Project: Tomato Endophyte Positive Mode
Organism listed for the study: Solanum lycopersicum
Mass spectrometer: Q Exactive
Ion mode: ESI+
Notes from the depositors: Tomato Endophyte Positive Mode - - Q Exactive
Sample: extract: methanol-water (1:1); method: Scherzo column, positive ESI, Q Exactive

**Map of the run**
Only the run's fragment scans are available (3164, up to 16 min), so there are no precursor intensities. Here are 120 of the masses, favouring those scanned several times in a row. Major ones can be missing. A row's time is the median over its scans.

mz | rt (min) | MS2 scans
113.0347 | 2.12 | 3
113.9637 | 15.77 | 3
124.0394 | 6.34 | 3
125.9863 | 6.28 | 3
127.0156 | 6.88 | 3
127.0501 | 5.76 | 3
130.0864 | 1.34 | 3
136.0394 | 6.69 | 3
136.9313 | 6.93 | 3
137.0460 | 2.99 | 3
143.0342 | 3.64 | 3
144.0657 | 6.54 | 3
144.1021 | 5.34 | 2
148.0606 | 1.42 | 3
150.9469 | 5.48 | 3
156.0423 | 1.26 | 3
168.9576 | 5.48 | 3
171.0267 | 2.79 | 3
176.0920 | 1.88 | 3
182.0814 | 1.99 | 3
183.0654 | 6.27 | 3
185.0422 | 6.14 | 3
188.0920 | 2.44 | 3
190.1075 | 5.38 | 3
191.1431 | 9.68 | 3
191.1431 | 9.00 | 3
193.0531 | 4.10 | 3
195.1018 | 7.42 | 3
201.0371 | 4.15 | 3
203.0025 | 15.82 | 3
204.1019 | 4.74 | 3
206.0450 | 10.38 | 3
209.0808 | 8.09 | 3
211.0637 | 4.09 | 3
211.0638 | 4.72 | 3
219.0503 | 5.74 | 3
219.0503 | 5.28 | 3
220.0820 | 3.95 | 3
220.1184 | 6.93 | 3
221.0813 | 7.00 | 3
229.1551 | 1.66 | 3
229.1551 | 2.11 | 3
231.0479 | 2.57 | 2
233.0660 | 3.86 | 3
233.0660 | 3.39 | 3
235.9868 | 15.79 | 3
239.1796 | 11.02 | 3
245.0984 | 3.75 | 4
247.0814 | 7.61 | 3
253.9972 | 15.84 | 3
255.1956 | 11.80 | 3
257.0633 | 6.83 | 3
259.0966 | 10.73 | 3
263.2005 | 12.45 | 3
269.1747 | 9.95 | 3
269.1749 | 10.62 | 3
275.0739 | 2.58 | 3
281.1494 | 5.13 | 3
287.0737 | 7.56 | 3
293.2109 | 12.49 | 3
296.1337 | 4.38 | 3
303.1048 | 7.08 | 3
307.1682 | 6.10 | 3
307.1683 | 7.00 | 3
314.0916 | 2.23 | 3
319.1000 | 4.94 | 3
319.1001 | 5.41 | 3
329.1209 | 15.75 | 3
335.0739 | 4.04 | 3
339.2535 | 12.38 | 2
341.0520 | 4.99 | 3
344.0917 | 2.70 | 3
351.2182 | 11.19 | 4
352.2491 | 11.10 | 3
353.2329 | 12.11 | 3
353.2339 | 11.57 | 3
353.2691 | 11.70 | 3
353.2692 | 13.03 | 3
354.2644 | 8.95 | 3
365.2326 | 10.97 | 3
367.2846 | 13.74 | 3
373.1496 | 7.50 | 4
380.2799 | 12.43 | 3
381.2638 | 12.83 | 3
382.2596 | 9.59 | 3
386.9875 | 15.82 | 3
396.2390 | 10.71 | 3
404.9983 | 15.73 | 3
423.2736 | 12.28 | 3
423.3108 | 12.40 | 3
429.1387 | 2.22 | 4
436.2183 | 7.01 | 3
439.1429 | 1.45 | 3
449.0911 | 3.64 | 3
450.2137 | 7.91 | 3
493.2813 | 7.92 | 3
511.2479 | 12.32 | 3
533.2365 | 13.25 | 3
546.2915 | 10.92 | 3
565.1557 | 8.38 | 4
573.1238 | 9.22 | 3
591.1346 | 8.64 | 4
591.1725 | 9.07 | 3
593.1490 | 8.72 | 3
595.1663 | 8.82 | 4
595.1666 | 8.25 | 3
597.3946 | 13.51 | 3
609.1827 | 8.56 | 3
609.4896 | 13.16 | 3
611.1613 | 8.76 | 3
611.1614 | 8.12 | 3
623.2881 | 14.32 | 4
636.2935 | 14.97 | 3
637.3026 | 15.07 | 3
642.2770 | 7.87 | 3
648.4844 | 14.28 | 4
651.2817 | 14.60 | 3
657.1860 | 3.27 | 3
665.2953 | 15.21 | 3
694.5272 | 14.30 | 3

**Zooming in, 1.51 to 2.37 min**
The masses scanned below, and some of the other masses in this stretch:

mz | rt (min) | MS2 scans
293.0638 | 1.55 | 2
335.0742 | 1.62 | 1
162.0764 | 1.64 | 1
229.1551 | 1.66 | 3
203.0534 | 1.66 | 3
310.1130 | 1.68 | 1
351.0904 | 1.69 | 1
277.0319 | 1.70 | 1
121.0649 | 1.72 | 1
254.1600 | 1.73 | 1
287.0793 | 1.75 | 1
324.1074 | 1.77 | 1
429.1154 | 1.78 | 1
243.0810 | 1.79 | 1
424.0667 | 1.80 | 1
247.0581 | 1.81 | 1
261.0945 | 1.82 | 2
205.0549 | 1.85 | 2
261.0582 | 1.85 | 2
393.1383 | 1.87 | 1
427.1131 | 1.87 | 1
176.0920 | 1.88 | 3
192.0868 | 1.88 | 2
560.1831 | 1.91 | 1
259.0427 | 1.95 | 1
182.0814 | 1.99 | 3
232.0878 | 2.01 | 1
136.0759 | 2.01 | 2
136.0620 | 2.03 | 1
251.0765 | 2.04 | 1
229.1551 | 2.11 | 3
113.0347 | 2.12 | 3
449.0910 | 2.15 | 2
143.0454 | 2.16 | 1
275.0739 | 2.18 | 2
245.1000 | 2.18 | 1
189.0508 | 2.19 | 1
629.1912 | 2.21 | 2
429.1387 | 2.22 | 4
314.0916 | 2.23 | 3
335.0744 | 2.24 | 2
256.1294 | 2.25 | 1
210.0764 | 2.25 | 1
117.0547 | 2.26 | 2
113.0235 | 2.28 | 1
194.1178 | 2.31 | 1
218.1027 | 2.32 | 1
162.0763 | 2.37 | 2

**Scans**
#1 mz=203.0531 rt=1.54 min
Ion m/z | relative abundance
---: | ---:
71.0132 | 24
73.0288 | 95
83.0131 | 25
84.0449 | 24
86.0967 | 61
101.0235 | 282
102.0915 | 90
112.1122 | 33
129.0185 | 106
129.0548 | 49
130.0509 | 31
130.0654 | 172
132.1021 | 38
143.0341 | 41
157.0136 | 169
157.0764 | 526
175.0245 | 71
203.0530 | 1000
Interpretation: By mass alone: 157.0764 C10H9N2+, 157.0136 C6H5O5+, 130.0654 C9H8N+, 129.0185 C5H5O4+, 73.0288 C3H5O2+.

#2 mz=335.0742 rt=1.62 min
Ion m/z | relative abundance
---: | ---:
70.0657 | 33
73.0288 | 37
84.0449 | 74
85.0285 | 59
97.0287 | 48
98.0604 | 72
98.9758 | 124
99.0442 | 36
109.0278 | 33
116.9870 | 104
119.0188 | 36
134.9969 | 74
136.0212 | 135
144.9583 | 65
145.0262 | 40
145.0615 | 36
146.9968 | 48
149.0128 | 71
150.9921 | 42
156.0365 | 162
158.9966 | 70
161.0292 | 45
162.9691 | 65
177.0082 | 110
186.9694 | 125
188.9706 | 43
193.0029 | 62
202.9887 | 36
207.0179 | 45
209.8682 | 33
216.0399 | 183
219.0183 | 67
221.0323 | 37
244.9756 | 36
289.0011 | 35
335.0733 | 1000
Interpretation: By mass alone: 145.0615 C5H9N2O3+, 99.0442 C5H7O2+, 98.0604 C5H8NO+, 97.0287 C5H5O2+, 85.0285 C4H5O2+, 84.0449 C4H6NO+, 73.0288 C3H5O2+, 70.0657 C4H8N+.

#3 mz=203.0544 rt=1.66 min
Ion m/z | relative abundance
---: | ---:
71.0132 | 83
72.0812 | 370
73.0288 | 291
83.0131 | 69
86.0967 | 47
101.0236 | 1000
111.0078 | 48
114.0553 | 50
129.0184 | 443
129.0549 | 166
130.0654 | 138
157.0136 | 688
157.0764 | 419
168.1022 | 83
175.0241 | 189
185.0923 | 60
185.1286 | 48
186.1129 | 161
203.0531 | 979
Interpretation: Losses from the precursor: C2H4 to 175.0241, C2H6O to 157.0136, C2H2O3 to 129.0549. By mass alone: 157.0136 C6H5O5+, 129.0549 C6H9O3+, 129.0184 C5H5O4+, 101.0236 C4H5O3+, 83.0131 C4H3O2+, 73.0288 C3H5O2+, 71.0132 C3H3O2+.

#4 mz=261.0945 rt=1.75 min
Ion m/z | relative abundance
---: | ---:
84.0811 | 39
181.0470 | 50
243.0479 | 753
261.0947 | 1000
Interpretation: Best ion formula, uncertain: C9H18NaO7+. This ion alone may not settle the call.

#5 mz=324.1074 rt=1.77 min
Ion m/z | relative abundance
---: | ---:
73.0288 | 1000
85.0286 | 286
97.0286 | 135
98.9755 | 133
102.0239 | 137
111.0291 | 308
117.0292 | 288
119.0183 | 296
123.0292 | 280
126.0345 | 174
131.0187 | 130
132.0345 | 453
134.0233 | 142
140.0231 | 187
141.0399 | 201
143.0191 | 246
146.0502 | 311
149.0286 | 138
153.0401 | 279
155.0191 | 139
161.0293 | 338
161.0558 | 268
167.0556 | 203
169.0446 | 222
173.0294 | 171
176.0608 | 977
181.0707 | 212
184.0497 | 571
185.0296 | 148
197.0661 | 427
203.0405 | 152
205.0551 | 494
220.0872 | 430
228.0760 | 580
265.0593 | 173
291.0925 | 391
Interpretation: By mass alone: 97.0286 C5H5O2+, 85.0286 C4H5O2+, 73.0288 C3H5O2+.

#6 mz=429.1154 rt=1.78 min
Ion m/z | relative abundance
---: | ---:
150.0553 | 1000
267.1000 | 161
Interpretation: Best ion formula, uncertain: C20H22NaO9+. A better scan would help confirm this.

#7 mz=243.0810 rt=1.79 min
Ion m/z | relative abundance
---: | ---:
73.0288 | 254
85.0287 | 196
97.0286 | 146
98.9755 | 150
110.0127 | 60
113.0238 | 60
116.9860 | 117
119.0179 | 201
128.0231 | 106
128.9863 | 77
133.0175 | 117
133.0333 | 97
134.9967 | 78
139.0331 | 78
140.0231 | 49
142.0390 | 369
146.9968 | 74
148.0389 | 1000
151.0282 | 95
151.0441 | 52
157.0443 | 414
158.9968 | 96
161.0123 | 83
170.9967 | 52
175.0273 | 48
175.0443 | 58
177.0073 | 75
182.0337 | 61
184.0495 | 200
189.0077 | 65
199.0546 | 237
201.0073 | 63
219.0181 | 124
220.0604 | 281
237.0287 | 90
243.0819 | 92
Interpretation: By mass alone: 113.0238 C5H5O3+, 97.0286 C5H5O2+, 85.0287 C4H5O2+, 73.0288 C3H5O2+.

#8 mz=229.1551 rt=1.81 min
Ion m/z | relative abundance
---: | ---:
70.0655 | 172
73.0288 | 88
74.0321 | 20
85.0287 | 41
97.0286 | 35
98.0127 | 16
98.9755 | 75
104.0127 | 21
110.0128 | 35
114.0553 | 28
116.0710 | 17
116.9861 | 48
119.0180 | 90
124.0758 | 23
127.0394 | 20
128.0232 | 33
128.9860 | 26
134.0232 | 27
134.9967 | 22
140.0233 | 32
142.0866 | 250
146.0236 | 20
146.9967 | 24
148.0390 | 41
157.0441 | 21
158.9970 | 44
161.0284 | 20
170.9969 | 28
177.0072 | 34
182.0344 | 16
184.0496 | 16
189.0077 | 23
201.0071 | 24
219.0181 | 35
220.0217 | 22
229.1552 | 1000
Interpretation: [M]+ of C11H21N2O3; best candidate, uncertain: Tmap, CC(C(=O)N1CCCC1C(=O)[O-])[N+](C)(C)C. A better scan would help confirm this. Estimated probability 0.65.
Assigned peaks: m/z 70.0655 C4H8N+; m/z 73.0288 C3H5O2+; m/z 85.0287 C4H5O2+; m/z 97.0286 C5H5O2+; m/z 114.0553 C5H8NO2+; m/z 116.0710 C5H10NO2+; m/z 124.0758 C7H10NO+; m/z 127.0394 C6H7O3+; m/z 142.0866 C7H12NO2+ (C4H9NO lost); m/z 229.1552 C11H21N2O3+ (precursor)
Candidates for C11H20N2O3 [M]+, with the chance of each: 0.65 Tmap, CC(C(=O)N1CCCC1C(=O)[O-])[N+](C)(C)C; 0.35 something else

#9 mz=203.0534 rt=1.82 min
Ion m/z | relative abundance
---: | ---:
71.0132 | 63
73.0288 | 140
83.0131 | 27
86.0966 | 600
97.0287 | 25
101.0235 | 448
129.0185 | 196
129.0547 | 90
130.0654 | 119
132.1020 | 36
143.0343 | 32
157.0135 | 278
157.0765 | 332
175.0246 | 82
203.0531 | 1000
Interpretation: By mass alone: 157.0765 C10H9N2+, 157.0135 C6H5O5+, 129.0547 C6H9O3+, 129.0185 C5H5O4+, 101.0235 C4H5O3+, 73.0288 C3H5O2+.

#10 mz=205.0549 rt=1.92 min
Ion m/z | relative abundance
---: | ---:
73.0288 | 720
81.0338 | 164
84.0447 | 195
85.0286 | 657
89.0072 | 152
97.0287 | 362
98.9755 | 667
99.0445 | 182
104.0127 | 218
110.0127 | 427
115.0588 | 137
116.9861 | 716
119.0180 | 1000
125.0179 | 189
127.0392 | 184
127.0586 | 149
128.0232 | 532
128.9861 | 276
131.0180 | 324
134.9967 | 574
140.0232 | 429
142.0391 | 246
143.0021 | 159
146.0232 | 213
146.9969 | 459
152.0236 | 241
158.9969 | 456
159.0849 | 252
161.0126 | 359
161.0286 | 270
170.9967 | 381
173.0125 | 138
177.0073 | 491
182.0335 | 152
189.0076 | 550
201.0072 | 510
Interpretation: By mass alone: 127.0392 C6H7O3+, 99.0445 C5H7O2+, 97.0287 C5H5O2+, 85.0286 C4H5O2+, 81.0338 C5H5O+, 73.0288 C3H5O2+.

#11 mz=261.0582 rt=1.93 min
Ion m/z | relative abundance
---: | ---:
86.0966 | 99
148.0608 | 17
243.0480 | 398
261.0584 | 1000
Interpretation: Losses from the precursor: H2O to 243.0480.

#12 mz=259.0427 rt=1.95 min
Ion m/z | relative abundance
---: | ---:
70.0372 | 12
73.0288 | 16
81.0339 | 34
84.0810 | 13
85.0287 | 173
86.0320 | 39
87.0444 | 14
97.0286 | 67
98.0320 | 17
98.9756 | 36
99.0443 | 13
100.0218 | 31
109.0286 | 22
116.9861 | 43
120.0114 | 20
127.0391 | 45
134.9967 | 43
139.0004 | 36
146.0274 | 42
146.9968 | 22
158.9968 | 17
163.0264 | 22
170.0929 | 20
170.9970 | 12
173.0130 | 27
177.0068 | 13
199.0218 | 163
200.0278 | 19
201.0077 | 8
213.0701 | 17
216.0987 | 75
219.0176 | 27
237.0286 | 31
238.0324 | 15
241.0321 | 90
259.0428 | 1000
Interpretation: C8H12NaO8+; most likely C8H12O8 as [M+Na]+. No structure assigned. Estimated probability 0.94.
Assigned peaks: m/z 73.0288 C3H5O2+; m/z 81.0339 C5H5O+; m/z 85.0287 C4H5O2+; m/z 87.0444 C4H7O2+; m/z 97.0286 C5H5O2+; m/z 99.0443 C5H7O2+; m/z 109.0286 C6H5O2+; m/z 127.0391 C6H7O3+; m/z 139.0004 C4H4NaO4+; m/z 199.0218 C6H8NaO6+ (C2H4O2 lost); m/z 241.0321 C8H10NaO7+ (H2O lost); m/z 259.0428 C8H12NaO8+ (precursor)

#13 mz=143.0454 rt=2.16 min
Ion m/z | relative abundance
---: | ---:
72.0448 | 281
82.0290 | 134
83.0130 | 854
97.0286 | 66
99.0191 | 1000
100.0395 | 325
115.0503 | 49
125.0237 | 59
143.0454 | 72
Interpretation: Composition C5H7N2O3+; not identified further. May be an in-source fragment. Estimated probability 1.00.
Assigned peaks: m/z 72.0448 C3H6NO+ (C2HNO2 lost); m/z 82.0290 C4H4NO+ (CH3NO2 lost); m/z 83.0130 C4H3O2+ (CH4N2O lost); m/z 99.0191 C3H3N2O2+ (C2H4O lost); m/z 100.0395 C4H6NO2+ (HNCO lost); m/z 115.0503 C4H7N2O2+ (CO lost); m/z 143.0454 C5H7N2O3+ (precursor)

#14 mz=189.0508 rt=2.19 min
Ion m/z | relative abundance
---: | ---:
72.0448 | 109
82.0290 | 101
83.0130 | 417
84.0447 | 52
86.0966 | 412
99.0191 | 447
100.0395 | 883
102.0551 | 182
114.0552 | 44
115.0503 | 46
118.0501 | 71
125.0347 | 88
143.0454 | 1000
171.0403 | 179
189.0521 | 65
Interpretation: C6H9N2O5+; most likely C6H8N2O5 as [M+H]+. No structure assigned. Estimated probability 0.83.
Assigned peaks: m/z 72.0448 C3H6NO+; m/z 82.0290 C4H4NO+; m/z 83.0130 C4H3O2+; m/z 84.0447 C4H6NO+; m/z 99.0191 C3H3N2O2+ (C3H6O3 lost); m/z 100.0395 C4H6NO2+ (C2H3NO3 lost); m/z 102.0551 C4H8NO2+ (C2HNO3 lost); m/z 114.0552 C5H8NO2+ (CHNO3 lost); m/z 115.0503 C4H7N2O2+ (C2H2O3 lost); m/z 118.0501 C4H8NO3+ (C2HNO2 lost); m/z 125.0347 C5H5N2O2+ (CH2O2 + H2O lost); m/z 143.0454 C5H7N2O3+ (CH2O2 lost); m/z 171.0403 C6H7N2O4+ (H2O lost); m/z 189.0521 C6H9N2O5+ (precursor)
Candidates for C6H8N2O5 [M+H]+, with the chance of each: 0.18 O=C1NC(=O)C(CC(O)C(=O)O)N1 (in silico); 0.82 something else

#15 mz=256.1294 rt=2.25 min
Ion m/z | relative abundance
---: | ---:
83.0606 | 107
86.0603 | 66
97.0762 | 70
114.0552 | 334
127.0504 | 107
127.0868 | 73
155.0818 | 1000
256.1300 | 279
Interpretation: Composition C11H18N3O4+; not identified further. Estimated probability 0.96.
Assigned peaks: m/z 83.0606 C4H7N2+; m/z 86.0603 C4H8NO+; m/z 97.0762 C5H9N2+; m/z 114.0552 C5H8NO2+; m/z 127.0504 C5H7N2O2+; m/z 127.0868 C6H11N2O+; m/z 155.0818 C7H11N2O2+; m/z 256.1300 C11H18N3O4+ (precursor)

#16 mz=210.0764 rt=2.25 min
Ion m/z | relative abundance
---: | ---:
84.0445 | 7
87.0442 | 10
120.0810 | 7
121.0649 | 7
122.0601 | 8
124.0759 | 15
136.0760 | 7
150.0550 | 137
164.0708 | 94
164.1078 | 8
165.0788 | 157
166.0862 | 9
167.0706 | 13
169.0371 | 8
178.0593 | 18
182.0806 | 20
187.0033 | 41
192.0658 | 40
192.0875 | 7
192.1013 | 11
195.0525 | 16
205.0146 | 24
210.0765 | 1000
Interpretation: C10H12NO4+; most likely C10H11NO4 as [M+H]+. No structure assigned. Estimated probability 0.79.
Assigned peaks: m/z 84.0445 C4H6NO+; m/z 87.0442 C4H7O2+; m/z 120.0810 C8H10N+ (C2H2O4 lost); m/z 121.0649 C8H9O+ (C2H3NO3 lost); m/z 122.0601 C7H8NO+ (C3H4O3 lost); m/z 124.0759 C7H10NO+ (C3H2O3 lost); m/z 136.0760 C8H10NO+ (C2H2O3 lost); m/z 150.0550 C8H8NO2+ (C2H4O2 lost); m/z 164.0708 C9H10NO2+ (CH2O2 lost); m/z 165.0788 C9H11NO2+•; m/z 166.0862 C9H12NO2+ (CO2 lost); m/z 167.0706 C9H11O3+ (HNCO lost); m/z 182.0806 C9H12NO3+ (CO lost); m/z 192.0658 C10H10NO3+ (H2O lost); m/z 195.0525 C9H9NO4+•; m/z 210.0765 C10H12NO4+ (precursor)

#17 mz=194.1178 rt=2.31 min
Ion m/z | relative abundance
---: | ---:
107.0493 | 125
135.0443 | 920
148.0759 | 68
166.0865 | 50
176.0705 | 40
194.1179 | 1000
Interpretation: Composition C11H16NO2+; not identified further. Estimated probability 1.00.
Assigned peaks: m/z 107.0493 C7H7O+ (C4H9NO lost); m/z 135.0443 C8H7O2+ (C3H9N lost); m/z 148.0759 C9H10NO+ (C2H6O lost); m/z 166.0865 C9H12NO2+ (C2H4 lost); m/z 194.1179 C11H16NO2+ (precursor)

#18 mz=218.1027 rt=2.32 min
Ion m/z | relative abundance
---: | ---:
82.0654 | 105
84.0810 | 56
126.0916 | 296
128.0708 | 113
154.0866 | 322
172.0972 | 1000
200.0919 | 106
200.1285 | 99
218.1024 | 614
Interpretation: C9H16NO5+; most likely C9H15NO5 as [M+H]+. No structure assigned. Estimated probability 0.97.
Assigned peaks: m/z 82.0654 C5H8N+; m/z 84.0810 C5H10N+; m/z 126.0916 C7H12NO+ (C2H4O4 lost); m/z 128.0708 C6H10NO2+ (C3H6O3 lost); m/z 154.0866 C8H12NO2+ (CH2O2 + H2O lost); m/z 172.0972 C8H14NO3+ (CH2O2 lost); m/z 200.0919 C9H14NO4+ (H2O lost); m/z 218.1024 C9H16NO5+ (precursor)
Candidates for C9H15NO5 [M+H]+, with the chance of each: 0.12 6-amino-3,3-dimethyl-2-oxoheptanedioic acid, CC(C)(CCC(N)C(=O)O)C(=O)C(=O)O; 0.08 NC(CCCCCC(=O)C(=O)O)C(=O)O (in silico); 0.05 2-amino-8-hydroxy-6,7-dioxononanoic acid, CC(O)C(=O)C(=O)CCCC(N)C(=O)O; 0.75 something else

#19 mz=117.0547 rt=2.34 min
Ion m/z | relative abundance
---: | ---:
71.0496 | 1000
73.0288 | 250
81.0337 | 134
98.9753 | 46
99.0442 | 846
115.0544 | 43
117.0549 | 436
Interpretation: C5H9O3+; most likely C5H8O3 as [M+H]+. No structure assigned. Estimated probability 0.85.
Assigned peaks: m/z 71.0496 C4H7O+ (CH2O2 lost); m/z 73.0288 C3H5O2+ (C2H4O lost); m/z 81.0337 C5H5O+ (2 H2O lost); m/z 99.0442 C5H7O2+ (H2O lost); m/z 117.0549 C5H9O3+ (precursor)

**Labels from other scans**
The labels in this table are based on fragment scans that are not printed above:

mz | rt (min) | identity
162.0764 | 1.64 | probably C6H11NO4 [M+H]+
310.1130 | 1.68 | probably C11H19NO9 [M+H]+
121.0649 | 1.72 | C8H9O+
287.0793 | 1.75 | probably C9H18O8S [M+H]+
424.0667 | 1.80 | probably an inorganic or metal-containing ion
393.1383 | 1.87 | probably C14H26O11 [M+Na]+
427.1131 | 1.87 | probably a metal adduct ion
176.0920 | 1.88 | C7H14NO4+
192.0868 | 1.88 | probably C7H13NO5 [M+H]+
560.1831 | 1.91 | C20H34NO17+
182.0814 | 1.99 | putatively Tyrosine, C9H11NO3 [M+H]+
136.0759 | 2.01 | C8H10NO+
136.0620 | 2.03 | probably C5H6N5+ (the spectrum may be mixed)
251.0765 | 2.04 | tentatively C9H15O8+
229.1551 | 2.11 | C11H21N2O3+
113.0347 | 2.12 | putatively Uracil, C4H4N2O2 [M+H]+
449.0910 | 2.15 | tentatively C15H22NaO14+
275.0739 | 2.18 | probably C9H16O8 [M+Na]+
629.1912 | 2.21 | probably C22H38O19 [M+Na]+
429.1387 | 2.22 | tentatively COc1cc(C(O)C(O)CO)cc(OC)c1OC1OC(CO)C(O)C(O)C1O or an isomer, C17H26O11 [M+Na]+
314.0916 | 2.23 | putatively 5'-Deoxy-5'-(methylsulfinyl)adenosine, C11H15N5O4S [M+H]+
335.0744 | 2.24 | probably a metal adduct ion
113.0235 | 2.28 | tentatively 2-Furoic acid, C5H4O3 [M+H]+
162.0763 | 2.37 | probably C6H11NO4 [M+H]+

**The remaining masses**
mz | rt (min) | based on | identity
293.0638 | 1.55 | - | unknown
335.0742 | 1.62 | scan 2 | unknown
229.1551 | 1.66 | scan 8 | tentatively Tmap, C11H21N2O3 [M]+
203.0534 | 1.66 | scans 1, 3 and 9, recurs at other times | unknown (perhaps background, or a peak's tail)
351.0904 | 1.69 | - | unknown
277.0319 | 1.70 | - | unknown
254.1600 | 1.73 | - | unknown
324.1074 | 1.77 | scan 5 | unknown
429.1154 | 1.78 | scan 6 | tentatively C20H22NaO9+
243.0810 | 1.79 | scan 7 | unknown
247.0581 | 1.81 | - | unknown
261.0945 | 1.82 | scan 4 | tentatively C9H18NaO7+
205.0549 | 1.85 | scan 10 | unknown
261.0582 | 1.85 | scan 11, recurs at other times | unknown (perhaps background, or a peak's tail)
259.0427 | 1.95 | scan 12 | probably C8H12O8 [M+Na]+
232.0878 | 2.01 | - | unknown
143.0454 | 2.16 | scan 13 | C5H7N2O3+
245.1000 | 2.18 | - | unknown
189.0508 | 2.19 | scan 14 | probably C6H8N2O5 [M+H]+
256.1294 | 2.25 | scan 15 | C11H18N3O4+
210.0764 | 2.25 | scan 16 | probably C10H11NO4 [M+H]+
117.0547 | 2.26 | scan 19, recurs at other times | probably C5H8O3 [M+H]+ (perhaps background, or a peak's tail)
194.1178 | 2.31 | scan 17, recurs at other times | C11H16NO2+ (perhaps background, or a peak's tail)
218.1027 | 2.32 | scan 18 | probably C9H15NO5 [M+H]+